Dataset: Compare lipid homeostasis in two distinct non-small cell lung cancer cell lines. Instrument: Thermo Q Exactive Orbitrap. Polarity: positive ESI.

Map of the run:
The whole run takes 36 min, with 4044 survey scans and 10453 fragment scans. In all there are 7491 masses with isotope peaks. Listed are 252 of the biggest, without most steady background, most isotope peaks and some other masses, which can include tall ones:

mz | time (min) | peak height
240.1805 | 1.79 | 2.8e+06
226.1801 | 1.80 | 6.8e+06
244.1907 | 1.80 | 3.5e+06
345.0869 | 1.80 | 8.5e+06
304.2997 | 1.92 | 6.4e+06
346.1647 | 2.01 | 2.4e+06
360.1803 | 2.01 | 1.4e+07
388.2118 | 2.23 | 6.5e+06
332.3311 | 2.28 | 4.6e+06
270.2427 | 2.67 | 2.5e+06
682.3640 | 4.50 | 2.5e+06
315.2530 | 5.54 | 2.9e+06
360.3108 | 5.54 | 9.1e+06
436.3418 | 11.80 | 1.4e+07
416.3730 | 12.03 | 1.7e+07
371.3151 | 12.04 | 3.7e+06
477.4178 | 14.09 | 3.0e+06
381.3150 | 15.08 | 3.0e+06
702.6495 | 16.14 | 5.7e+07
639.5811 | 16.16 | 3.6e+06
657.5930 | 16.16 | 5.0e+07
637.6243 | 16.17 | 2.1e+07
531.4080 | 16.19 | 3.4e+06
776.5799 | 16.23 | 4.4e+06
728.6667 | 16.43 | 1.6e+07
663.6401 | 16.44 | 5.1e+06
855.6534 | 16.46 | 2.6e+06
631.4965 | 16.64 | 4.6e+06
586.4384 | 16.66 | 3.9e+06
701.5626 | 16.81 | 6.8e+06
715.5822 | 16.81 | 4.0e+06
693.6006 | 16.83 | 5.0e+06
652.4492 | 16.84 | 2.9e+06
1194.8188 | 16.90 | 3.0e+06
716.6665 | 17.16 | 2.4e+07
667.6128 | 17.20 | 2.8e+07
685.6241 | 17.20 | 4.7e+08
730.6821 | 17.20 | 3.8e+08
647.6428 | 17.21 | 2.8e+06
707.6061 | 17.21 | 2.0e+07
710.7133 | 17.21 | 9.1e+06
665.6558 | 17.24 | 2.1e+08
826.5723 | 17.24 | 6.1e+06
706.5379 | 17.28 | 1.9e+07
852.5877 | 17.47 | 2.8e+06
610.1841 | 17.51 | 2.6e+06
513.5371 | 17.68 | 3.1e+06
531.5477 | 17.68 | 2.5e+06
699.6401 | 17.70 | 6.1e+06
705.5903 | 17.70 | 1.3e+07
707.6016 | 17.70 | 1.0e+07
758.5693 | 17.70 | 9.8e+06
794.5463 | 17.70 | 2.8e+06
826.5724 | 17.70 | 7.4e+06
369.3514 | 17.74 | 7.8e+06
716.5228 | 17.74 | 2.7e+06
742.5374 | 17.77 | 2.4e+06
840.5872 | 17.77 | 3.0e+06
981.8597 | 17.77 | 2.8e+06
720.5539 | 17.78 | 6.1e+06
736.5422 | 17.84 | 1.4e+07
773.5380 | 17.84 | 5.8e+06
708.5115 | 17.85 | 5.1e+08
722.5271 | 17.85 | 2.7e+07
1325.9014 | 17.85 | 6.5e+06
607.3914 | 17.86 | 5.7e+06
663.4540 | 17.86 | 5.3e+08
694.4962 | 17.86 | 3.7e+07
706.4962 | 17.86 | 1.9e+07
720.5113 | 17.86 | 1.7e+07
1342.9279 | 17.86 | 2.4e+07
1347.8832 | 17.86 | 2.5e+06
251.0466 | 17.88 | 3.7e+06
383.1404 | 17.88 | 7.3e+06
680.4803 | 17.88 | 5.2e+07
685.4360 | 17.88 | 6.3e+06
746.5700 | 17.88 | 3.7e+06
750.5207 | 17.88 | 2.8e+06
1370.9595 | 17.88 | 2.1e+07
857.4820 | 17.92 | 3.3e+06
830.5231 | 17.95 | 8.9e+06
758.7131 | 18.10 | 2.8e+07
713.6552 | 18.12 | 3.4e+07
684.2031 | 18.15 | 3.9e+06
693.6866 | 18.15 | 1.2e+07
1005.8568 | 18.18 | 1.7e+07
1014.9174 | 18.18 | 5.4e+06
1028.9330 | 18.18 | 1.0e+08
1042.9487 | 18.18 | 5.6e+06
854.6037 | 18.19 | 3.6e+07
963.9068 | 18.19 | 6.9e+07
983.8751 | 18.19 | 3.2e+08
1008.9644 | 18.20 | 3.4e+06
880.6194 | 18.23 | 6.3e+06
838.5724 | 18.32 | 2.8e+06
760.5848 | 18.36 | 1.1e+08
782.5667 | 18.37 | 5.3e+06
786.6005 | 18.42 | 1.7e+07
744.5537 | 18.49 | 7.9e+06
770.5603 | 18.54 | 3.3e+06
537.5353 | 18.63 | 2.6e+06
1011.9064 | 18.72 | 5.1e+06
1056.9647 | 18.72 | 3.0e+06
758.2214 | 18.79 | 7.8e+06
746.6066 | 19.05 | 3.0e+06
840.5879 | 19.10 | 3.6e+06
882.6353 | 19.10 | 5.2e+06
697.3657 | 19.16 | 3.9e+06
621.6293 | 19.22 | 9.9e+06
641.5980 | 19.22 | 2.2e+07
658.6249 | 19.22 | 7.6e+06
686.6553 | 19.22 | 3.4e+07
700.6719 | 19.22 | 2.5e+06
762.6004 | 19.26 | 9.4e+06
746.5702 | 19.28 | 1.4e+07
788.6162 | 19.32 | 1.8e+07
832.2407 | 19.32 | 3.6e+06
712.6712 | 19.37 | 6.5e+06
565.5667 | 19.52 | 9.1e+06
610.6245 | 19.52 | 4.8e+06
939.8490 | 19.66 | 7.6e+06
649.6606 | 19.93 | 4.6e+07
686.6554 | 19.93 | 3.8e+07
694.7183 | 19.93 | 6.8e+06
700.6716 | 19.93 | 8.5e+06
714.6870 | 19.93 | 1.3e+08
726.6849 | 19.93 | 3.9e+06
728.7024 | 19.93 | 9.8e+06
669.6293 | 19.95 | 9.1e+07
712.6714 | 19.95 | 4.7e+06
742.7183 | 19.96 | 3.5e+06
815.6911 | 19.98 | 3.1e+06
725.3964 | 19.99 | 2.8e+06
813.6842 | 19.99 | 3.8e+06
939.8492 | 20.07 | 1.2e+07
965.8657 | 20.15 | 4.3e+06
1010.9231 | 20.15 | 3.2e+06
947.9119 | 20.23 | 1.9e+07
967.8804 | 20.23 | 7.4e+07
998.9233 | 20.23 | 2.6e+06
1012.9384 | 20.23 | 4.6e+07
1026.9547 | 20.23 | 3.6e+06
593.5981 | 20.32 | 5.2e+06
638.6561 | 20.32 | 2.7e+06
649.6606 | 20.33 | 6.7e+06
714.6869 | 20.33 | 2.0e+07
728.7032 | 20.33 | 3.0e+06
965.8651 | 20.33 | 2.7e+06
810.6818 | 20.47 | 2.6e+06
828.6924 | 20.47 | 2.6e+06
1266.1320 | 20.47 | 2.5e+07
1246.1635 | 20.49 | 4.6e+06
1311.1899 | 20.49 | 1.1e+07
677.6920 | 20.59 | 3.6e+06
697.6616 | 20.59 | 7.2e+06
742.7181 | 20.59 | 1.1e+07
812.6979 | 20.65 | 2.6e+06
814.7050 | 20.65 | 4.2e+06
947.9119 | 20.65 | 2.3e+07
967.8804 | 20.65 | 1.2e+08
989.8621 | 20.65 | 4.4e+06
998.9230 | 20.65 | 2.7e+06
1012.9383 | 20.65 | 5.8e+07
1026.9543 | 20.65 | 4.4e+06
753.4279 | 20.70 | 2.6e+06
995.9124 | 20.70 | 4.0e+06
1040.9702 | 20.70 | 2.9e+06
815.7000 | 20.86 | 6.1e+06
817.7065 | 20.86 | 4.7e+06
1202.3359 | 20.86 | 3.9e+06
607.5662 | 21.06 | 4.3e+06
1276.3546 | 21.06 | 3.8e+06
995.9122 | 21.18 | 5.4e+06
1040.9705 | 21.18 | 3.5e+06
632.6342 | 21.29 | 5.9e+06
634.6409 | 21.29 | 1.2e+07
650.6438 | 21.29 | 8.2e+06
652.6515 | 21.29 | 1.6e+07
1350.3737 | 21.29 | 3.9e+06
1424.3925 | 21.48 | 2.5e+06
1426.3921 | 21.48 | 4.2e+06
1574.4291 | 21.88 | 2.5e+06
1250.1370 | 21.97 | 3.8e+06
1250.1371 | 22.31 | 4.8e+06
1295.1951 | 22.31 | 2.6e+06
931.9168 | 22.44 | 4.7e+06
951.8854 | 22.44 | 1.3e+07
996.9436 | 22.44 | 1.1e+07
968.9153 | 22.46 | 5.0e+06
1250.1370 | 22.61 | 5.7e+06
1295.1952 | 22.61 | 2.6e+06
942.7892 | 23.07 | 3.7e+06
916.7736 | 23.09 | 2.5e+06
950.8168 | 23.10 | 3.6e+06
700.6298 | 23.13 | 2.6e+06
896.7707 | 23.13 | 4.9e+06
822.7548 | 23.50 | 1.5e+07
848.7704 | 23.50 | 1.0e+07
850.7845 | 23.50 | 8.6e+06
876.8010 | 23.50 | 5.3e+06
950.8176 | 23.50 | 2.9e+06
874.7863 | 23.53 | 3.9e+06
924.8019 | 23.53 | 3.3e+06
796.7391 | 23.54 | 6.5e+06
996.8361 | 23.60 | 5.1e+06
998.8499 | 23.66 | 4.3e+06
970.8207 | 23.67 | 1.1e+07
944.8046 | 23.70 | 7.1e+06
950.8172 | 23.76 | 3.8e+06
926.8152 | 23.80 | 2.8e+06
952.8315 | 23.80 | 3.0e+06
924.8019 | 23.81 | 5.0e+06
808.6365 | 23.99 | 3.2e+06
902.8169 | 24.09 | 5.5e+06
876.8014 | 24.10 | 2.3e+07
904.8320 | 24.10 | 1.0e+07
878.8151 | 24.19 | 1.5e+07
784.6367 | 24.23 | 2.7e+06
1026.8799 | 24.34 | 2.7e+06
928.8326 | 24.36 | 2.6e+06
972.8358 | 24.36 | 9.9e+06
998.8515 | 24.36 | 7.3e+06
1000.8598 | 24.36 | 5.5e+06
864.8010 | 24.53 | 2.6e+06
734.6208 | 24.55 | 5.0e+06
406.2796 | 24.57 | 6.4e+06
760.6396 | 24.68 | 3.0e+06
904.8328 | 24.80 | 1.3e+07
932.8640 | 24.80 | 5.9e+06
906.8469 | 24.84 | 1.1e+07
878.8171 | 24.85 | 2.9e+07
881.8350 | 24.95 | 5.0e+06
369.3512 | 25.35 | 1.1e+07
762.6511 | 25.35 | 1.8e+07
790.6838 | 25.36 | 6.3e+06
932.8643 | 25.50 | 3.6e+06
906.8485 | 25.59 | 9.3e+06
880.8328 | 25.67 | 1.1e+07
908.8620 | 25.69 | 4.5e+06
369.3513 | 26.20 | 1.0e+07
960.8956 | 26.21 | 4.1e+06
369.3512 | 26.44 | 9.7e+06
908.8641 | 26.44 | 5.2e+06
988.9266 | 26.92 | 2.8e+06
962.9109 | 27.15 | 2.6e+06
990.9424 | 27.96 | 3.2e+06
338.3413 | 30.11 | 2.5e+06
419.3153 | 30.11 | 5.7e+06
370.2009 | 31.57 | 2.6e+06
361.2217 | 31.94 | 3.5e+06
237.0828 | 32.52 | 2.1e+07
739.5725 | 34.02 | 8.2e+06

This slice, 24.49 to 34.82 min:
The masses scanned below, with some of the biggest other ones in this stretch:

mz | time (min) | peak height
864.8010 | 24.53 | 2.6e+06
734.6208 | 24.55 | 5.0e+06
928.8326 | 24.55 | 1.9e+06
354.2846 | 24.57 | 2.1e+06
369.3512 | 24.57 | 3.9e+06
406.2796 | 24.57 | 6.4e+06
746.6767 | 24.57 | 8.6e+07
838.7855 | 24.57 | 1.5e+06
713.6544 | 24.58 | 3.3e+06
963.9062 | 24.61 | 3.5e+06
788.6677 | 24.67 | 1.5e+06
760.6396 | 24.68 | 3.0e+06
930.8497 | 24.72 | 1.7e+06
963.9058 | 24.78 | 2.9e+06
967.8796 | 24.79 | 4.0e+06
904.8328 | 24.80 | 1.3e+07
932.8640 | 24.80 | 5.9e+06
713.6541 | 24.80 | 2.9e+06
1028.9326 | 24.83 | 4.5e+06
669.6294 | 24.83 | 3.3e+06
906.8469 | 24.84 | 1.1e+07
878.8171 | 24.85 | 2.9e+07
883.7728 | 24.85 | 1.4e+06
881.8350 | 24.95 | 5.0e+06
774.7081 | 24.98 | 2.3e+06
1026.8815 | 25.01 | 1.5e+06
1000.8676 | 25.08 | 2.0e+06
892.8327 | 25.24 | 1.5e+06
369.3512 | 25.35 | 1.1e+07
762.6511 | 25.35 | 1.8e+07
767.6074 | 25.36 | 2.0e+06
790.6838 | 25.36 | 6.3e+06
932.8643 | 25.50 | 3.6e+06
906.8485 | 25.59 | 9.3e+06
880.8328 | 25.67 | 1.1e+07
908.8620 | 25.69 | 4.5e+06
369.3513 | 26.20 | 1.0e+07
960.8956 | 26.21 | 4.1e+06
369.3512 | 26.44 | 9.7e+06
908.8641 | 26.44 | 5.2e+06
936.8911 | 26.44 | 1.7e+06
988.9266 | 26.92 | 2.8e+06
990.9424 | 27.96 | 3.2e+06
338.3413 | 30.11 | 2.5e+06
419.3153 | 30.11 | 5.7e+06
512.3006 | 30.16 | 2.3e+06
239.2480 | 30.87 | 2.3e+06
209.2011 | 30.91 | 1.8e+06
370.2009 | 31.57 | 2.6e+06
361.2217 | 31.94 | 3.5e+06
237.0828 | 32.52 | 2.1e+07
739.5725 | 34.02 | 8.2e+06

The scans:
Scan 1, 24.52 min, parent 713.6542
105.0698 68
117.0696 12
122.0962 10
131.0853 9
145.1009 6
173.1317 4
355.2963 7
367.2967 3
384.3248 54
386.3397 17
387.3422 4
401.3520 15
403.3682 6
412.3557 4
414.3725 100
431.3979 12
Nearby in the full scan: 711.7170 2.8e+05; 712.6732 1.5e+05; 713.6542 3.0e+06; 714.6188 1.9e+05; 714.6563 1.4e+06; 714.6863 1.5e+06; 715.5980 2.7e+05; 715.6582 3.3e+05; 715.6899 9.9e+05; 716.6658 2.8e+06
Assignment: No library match. Candidate ion formulas, none certain: C46H85N2O3+, score 0.76. The first would be C46H84N2O3 as [M+H]+. Under C46H85N2O3+: peaks explained: 431.3979 C28H51N2O+, 414.3725 C28H48NO+, 403.3682 C26H47N2O+, 401.3520 C26H45N2O+, 384.3248 C26H42NO+, 355.2963 C20H39N2O3+, 145.1009 C11H13+, 131.0853 C10H11+, 122.0962 C8H12N+, 117.0696 C9H9+, 105.0698 C8H9+.

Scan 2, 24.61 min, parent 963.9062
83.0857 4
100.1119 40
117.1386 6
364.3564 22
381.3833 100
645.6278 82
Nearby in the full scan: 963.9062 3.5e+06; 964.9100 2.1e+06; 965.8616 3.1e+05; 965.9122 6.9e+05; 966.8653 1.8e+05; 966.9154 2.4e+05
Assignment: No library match. No formula scored well. By mass alone: 117.1386 C6H17N2+, 100.1119 C6H14N+.

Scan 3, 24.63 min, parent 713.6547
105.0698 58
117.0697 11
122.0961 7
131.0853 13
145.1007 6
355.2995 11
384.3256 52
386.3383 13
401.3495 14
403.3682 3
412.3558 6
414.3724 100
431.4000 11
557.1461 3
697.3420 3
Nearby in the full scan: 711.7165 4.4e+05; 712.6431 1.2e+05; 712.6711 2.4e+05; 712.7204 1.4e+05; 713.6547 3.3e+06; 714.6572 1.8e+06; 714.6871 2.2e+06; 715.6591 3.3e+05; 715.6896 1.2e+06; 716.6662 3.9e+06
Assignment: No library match. Candidate ion formulas, none certain: C46H85N2O3+, score 0.75. The first would be C46H84N2O3 as [M+H]+. Under C46H85N2O3+: assigned product ions: 431.4000 C28H51N2O+, 414.3724 C28H48NO+, 412.3558 C28H46NO+, 384.3256 C26H42NO+, 355.2995 C25H39O+, 145.1007 C11H13+, 131.0853 C10H11+, 122.0961 C8H12N+, 117.0697 C9H9+, 105.0698 C8H9+.

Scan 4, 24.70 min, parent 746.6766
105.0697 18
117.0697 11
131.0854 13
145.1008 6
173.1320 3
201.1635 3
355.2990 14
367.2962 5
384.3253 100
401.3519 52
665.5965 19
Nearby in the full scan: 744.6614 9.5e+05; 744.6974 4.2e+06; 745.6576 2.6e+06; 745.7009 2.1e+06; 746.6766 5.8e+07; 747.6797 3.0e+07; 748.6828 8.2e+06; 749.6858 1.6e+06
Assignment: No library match. Candidate ion formulas, none certain: C46H88N3O4+, score 0.34. By mass alone: 145.1008 C11H13+, 131.0854 C10H11+, 117.0697 C9H9+, 105.0697 C8H9+.

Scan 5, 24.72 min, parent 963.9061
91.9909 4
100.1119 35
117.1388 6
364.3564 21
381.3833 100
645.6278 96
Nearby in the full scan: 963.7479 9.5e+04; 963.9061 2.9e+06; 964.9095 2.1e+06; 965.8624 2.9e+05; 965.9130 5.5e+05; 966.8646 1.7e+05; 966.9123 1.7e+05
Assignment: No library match. No formula scored well. By mass alone: 117.1388 C6H17N2+, 100.1119 C6H14N+.

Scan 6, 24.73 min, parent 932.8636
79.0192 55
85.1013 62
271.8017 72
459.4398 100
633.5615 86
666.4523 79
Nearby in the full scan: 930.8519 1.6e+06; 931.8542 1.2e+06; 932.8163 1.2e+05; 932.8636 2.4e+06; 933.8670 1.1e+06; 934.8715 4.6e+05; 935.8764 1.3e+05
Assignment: Best ion formula, uncertain: C59H114NO6+.

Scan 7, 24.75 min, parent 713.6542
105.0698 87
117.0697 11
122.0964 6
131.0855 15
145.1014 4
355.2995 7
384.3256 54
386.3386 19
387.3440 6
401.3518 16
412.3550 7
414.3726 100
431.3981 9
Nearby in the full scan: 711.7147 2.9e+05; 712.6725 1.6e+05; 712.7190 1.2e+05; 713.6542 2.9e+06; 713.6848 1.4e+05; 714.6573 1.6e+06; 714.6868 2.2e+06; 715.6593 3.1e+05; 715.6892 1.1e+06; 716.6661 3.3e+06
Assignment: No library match. Candidate ion formulas, none certain: C46H85N2O3+, score 0.72. The first would be C46H84N2O3 as [M+H]+. Under C46H85N2O3+: peaks explained: 431.3981 C28H51N2O+, 414.3726 C28H48NO+, 401.3518 C26H45N2O+, 384.3256 C26H42NO+, 355.2995 C25H39O+, 145.1014 C11H13+, 131.0855 C10H11+, 122.0964 C8H12N+, 117.0697 C9H9+, 105.0698 C8H9+.

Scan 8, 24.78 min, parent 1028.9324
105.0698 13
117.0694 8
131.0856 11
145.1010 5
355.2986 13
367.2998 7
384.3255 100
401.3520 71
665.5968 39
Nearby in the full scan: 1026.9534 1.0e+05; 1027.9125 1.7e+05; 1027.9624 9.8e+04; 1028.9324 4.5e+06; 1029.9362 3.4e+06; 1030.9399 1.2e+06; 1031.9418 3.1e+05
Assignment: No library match. No formula scored well. By mass alone: 145.1010 C11H13+, 131.0856 C10H11+, 117.0694 C9H9+, 105.0698 C8H9+.

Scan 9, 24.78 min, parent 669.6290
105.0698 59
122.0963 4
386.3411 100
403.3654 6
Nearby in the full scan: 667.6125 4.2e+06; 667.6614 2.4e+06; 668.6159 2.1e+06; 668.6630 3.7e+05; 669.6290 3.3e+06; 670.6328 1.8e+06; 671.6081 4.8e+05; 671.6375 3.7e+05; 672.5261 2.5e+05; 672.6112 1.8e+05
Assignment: [M+H]+ of C44H80N2O2; a weak lead is CCCCCCCCCCCCCCCCCC(=O)NCc1cccc(CNC(=O)CCCCCCCCCCCCCCCCC)c1 or something close to it.
Peak assignments: 386.3411 = C26H44NO+; 122.0963 = C8H12N+; 105.0698 = C8H9+

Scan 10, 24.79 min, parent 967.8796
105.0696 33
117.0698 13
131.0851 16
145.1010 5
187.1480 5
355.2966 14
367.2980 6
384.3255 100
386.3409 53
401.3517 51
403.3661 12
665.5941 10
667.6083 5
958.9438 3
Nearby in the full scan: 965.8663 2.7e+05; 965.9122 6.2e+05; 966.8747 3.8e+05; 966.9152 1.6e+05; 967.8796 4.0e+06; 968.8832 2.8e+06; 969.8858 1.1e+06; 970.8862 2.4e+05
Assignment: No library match. No formula scored well. By mass alone: 131.0851 C10H11+, 117.0698 C9H9+, 105.0696 C8H9+.

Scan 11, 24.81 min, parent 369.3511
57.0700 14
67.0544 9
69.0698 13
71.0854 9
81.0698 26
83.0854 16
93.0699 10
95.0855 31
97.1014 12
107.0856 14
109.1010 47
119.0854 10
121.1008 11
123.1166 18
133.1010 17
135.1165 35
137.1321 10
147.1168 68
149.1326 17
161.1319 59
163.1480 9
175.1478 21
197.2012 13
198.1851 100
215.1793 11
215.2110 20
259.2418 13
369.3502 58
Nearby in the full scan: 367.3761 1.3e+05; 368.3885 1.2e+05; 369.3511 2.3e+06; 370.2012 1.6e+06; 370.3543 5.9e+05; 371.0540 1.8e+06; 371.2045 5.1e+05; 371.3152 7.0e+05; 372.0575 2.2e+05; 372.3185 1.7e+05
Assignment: Ion formula C27H45+; adduct and structure open. Likely class: Steroids and steroid derivatives.
Possible structures (probability): Cholesterol, CC(C)CCCC(C)C1CCC2C3CC=C4CC(O)CCC4(C)C3CCC12C as [M+H-H2O]+: 0.29; 5-beta-cholestan-3-beta,6-beta-diol, CC(C)CCCC(C)C1CCC2C3CC(O)C4CC(O)CCC4(C)C3CCC12C as [M+H-2H2O]+: 0.10; CC(C)CCCC(C)C1CCC2C3CCC4CC(O)CC(O)C4(C)C3CCC12C as [M+H-2H2O]+: 0.05; 5beta-cholestane-3alpha,7alpha-diol, CC(C)CCCC(C)C1CCC2C3C(O)CC4CC(O)CCC4(C)C3CCC12C as [M+H-2H2O]+: 0.04; 5alpha-Hydroxycholesterol, CC(C)CCCC(C)C1CCC2C3CCC4(O)CC(O)CCC4(C)C3CCC12C as [M+H-2H2O]+: 0.03; other: 0.49
Peak assignments: 369.3502 = C27H45+ (precursor); 259.2418 = C19H31+ (C8H14 lost); 215.1793 = C16H23+ (C11H22 lost); 175.1478 = C13H19+ (C14H26 lost); 163.1480 = C12H19+; 161.1319 = C12H17+; 149.1326 = C11H17+; 147.1168 = C11H15+; 137.1321 = C10H17+; 135.1165 = C10H15+; 133.1010 = C10H13+; 123.1166 = C9H15+; 121.1008 = C9H13+; 119.0854 = C9H11+; 109.1010 = C8H13+; 107.0856 = C8H11+; 97.1014 = C7H13+; 95.0855 = C7H11+; 93.0699 = C7H9+; 83.0854 = C6H11+; 81.0698 = C6H9+; 71.0854 = C5H11+; 69.0698 = C5H9+; 67.0544 = C5H7+; 57.0700 = C4H9+

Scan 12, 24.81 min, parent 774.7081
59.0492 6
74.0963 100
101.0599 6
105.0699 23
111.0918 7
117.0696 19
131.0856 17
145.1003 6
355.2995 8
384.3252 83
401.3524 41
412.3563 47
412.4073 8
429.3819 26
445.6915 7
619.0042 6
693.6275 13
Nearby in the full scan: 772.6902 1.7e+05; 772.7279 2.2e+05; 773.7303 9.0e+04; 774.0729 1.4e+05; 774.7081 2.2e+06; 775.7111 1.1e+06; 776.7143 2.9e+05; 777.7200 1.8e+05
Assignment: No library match. No formula scored well. By mass alone: 131.0856 C10H11+, 117.0696 C9H9+, 111.0918 C6H11N2+, 105.0699 C8H9+, 101.0599 C5H9O2+, 74.0963 C4H12N+, 59.0492 C3H7O+.

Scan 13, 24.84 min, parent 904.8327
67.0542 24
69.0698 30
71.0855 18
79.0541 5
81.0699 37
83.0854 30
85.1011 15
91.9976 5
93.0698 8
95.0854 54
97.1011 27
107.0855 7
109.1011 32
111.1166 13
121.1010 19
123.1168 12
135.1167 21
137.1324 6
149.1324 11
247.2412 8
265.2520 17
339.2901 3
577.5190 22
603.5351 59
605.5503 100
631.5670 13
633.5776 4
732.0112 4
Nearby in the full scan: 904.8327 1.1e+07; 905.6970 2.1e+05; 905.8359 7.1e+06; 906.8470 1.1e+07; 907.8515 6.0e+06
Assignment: [M+NH4]+ of TG 54:2, C57H106O6 (rule-based lipid annotation).
Peak assignments: 631.5670 = C41H75O4+; 605.5503 = C39H73O4+; 603.5351 = C39H71O4+; 577.5190 = C37H69O4+; 265.2520 = C18H33O+; 247.2412 = C18H31+; 149.1324 = C11H17+; 137.1324 = C10H17+; 135.1167 = C10H15+; 123.1168 = C9H15+; 121.1010 = C9H13+; 111.1166 = C8H15+; 109.1011 = C8H13+; 107.0855 = C8H11+; 97.1011 = C7H13+; 95.0854 = C7H11+; 93.0698 = C7H9+; 91.9976 = CH2NO4+; 85.1011 = C6H13+; 83.0854 = C6H11+; 81.0699 = C6H9+; 79.0541 = C6H7+; 71.0855 = C5H11+; 69.0698 = C5H9+; 67.0542 = C5H7+

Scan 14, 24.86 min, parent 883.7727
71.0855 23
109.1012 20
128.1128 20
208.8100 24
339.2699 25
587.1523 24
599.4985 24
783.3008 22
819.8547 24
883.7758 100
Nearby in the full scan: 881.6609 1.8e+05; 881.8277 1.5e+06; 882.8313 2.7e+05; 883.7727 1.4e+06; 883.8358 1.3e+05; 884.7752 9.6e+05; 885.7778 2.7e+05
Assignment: Ion formula C55H104NaO6+; adduct and structure open. Another ion of the same compound would help confirm this.

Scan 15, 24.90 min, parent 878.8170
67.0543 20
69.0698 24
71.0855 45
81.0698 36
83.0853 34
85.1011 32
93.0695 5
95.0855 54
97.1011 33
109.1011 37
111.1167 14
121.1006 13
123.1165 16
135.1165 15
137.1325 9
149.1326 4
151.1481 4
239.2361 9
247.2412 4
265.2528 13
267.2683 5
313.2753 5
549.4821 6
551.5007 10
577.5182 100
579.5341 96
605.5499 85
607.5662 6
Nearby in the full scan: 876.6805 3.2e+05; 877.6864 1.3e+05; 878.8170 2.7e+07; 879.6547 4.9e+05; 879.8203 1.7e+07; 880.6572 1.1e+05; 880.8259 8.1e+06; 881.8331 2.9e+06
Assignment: triacylglycerol; TG 52:1; C55H104O6; [M+NH4]+.
Peak assignments: 607.5662 = C39H75O4+; 605.5499 = C39H73O4+; 579.5341 = C37H71O4+; 577.5182 = C37H69O4+; 551.5007 = C35H67O4+; 267.2683 = C18H35O+; 265.2528 = C18H33O+; 247.2412 = C18H31+; 239.2361 = C16H31O+; 151.1481 = C11H19+; 149.1326 = C11H17+; 137.1325 = C10H17+; 135.1165 = C10H15+; 123.1165 = C9H15+; 121.1006 = C9H13+; 111.1167 = C8H15+; 109.1011 = C8H13+; 97.1011 = C7H13+; 95.0855 = C7H11+; 93.0695 = C7H9+; 85.1011 = C6H13+; 83.0853 = C6H11+; 81.0698 = C6H9+; 71.0855 = C5H11+; 69.0698 = C5H9+; 67.0543 = C5H7+

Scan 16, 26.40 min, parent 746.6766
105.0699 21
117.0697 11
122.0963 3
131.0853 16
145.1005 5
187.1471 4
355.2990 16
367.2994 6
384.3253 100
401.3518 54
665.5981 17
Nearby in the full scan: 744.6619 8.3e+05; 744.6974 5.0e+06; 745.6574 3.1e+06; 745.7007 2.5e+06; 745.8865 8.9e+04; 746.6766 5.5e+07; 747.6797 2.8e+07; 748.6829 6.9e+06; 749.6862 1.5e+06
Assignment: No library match. Candidate ion formulas, none certain: C46H88N3O4+, score 0.63. Under C46H88N3O4+: fragments: 665.5981 C44H77N2O2+, 401.3518 C26H45N2O+, 384.3253 C26H42NO+, 367.2994 C26H39O+, 355.2990 C25H39O+, 187.1471 C14H19+, 145.1005 C11H13+, 131.0853 C10H11+, 117.0697 C9H9+, 105.0699 C8H9+.

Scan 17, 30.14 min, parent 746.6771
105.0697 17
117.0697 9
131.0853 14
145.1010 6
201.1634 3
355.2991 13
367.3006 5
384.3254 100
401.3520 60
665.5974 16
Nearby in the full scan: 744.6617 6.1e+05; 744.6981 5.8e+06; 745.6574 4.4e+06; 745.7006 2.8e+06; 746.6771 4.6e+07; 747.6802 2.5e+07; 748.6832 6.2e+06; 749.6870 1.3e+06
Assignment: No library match. Candidate ion formulas, none certain: C46H88N3O4+, score 0.12. By mass alone: 145.1010 C11H13+, 131.0853 C10H11+, 117.0697 C9H9+, 105.0697 C8H9+.

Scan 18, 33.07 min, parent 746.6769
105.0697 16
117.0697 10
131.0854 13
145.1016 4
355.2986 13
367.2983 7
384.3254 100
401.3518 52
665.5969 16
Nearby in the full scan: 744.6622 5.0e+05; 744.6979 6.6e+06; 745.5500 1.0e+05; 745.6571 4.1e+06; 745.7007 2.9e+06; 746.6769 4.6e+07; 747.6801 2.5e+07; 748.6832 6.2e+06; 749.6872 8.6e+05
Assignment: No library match. Candidate ion formulas, none certain: C46H88N3O4+, score 0.21. By mass alone: 131.0854 C10H11+, 117.0697 C9H9+, 105.0697 C8H9+.

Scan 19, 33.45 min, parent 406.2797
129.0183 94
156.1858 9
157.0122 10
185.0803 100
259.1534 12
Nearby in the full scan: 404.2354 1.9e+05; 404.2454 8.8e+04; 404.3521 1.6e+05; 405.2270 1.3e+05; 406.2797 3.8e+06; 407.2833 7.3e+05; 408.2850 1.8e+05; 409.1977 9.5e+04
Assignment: Likely formula C20H36O7 ([M+NH4]+, ion C20H40NO7+).
Possible structures for C20H36O7 [M+NH4]+ (probability): CCCCCCOC(=O)C(O)(CC(=O)OCCCC)CC(=O)OCCCC: 0.28; CCCCCCOC(=O)CC(O)(CC(=O)OCCCC)C(=O)OCCCC (in silico): 0.15; tributyl 2-ethoxypropane-1,2,3-tricarboxylate, CCCCOC(=O)CC(CC(=O)OCCCC)(OCC)C(=O)OCCCC: 0.04; other: 0.53
Peak assignments: 259.1534 = C13H23O5+ (C7H17NO2 lost); 185.0803 = C9H13O4+; 157.0122 = C6H5O5+; 129.0183 = C5H5O4+

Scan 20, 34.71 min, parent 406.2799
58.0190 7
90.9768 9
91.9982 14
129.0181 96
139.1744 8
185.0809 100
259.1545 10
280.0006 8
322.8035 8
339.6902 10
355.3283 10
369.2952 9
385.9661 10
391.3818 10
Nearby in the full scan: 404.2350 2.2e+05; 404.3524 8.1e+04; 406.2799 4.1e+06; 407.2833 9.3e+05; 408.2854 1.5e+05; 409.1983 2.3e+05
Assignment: Best ion formula, uncertain: C20H40NO7+. The call may need more than this one scan.
Possible structures for C20H36O7 [M+NH4]+ (probability): CCCCCCOC(=O)C(O)(CC(=O)OCCCC)CC(=O)OCCCC: 0.11; CCCCCCOC(=O)CC(O)(CC(=O)OCCCC)C(=O)OCCCC (in silico): 0.06; other: 0.83
Peak assignments: 259.1545 = C13H23O5+ (C7H17NO2 lost); 185.0809 = C9H13O4+; 129.0181 = C5H5O4+

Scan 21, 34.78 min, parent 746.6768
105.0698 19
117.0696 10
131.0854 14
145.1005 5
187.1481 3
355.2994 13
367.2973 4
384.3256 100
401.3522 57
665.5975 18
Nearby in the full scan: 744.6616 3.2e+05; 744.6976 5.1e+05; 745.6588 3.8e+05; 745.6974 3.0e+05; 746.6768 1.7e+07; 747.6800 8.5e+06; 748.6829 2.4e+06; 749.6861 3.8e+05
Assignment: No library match. Candidate ion formulas, none certain: C46H88N3O4+, score 0.19. By mass alone: 131.0854 C10H11+, 117.0696 C9H9+, 105.0698 C8H9+.

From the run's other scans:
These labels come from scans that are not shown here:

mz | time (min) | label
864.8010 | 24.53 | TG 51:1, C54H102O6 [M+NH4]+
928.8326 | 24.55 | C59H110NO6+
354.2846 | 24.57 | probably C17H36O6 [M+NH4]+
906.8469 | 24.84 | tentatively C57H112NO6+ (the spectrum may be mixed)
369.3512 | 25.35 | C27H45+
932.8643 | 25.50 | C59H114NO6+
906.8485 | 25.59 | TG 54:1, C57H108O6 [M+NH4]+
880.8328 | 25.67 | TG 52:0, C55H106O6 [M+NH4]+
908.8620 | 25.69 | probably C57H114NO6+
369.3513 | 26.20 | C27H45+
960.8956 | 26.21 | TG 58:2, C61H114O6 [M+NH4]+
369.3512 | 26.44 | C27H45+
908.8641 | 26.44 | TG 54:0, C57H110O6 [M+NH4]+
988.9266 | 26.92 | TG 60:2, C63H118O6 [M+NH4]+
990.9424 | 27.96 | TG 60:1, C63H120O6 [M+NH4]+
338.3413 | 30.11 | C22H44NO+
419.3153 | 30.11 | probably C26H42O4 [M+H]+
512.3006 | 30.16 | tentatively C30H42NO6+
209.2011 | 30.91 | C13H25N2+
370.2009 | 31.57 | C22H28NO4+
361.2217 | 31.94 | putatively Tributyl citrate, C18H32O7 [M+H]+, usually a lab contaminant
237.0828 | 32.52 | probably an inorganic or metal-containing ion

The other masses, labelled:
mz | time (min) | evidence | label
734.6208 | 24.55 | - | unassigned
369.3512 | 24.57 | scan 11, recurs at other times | C27H45+ (perhaps background, or a peak's tail)
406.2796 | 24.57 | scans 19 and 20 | probably C20H36O7 [M+NH4]+
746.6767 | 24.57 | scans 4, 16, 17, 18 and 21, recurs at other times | unassigned (perhaps background, or a peak's tail)
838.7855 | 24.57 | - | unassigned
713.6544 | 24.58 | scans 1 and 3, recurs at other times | unassigned (perhaps background, or a peak's tail)
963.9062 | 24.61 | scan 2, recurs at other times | unassigned (perhaps background, or a peak's tail)
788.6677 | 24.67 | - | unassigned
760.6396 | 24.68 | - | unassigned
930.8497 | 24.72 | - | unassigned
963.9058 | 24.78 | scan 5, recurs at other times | unassigned (perhaps background, or a peak's tail)
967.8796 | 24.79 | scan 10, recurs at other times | unassigned (perhaps background, or a peak's tail)
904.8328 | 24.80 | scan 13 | TG 54:2, C57H106O6 [M+NH4]+
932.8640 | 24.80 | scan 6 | tentatively C59H114NO6+
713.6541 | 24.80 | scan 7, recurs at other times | unassigned (perhaps background, or a peak's tail)
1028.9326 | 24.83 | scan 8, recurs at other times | unassigned (perhaps background, or a peak's tail)
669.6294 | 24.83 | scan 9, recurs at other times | tentatively CCCCCCCCCCCCCCCCCC(=O)NCc1cccc(CNC(=O)CCCCCCCCCCCCCCCCC)c1 or an isomer, C44H80N2O2 [M+H]+, usually a lab contaminant (perhaps background, or a peak's tail)
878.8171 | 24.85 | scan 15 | TG 52:1, C55H104O6 [M+NH4]+
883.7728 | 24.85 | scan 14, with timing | probably [M+Na]+ of the molecule that gives 878.8171 (TG 52:1)
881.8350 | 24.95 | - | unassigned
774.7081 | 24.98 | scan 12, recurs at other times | unassigned (perhaps background, or a peak's tail)
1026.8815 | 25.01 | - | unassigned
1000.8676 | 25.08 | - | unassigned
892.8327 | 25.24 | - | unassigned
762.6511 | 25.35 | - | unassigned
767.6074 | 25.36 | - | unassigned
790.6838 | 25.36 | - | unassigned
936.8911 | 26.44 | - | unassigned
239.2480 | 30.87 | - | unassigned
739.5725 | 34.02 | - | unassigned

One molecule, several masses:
- At 24.85 min, 2 masses probably come from one molecule, TG 52:1 (C55H104O6): 878.8171 [M+NH4]+ and 883.7728 [M+Na]+.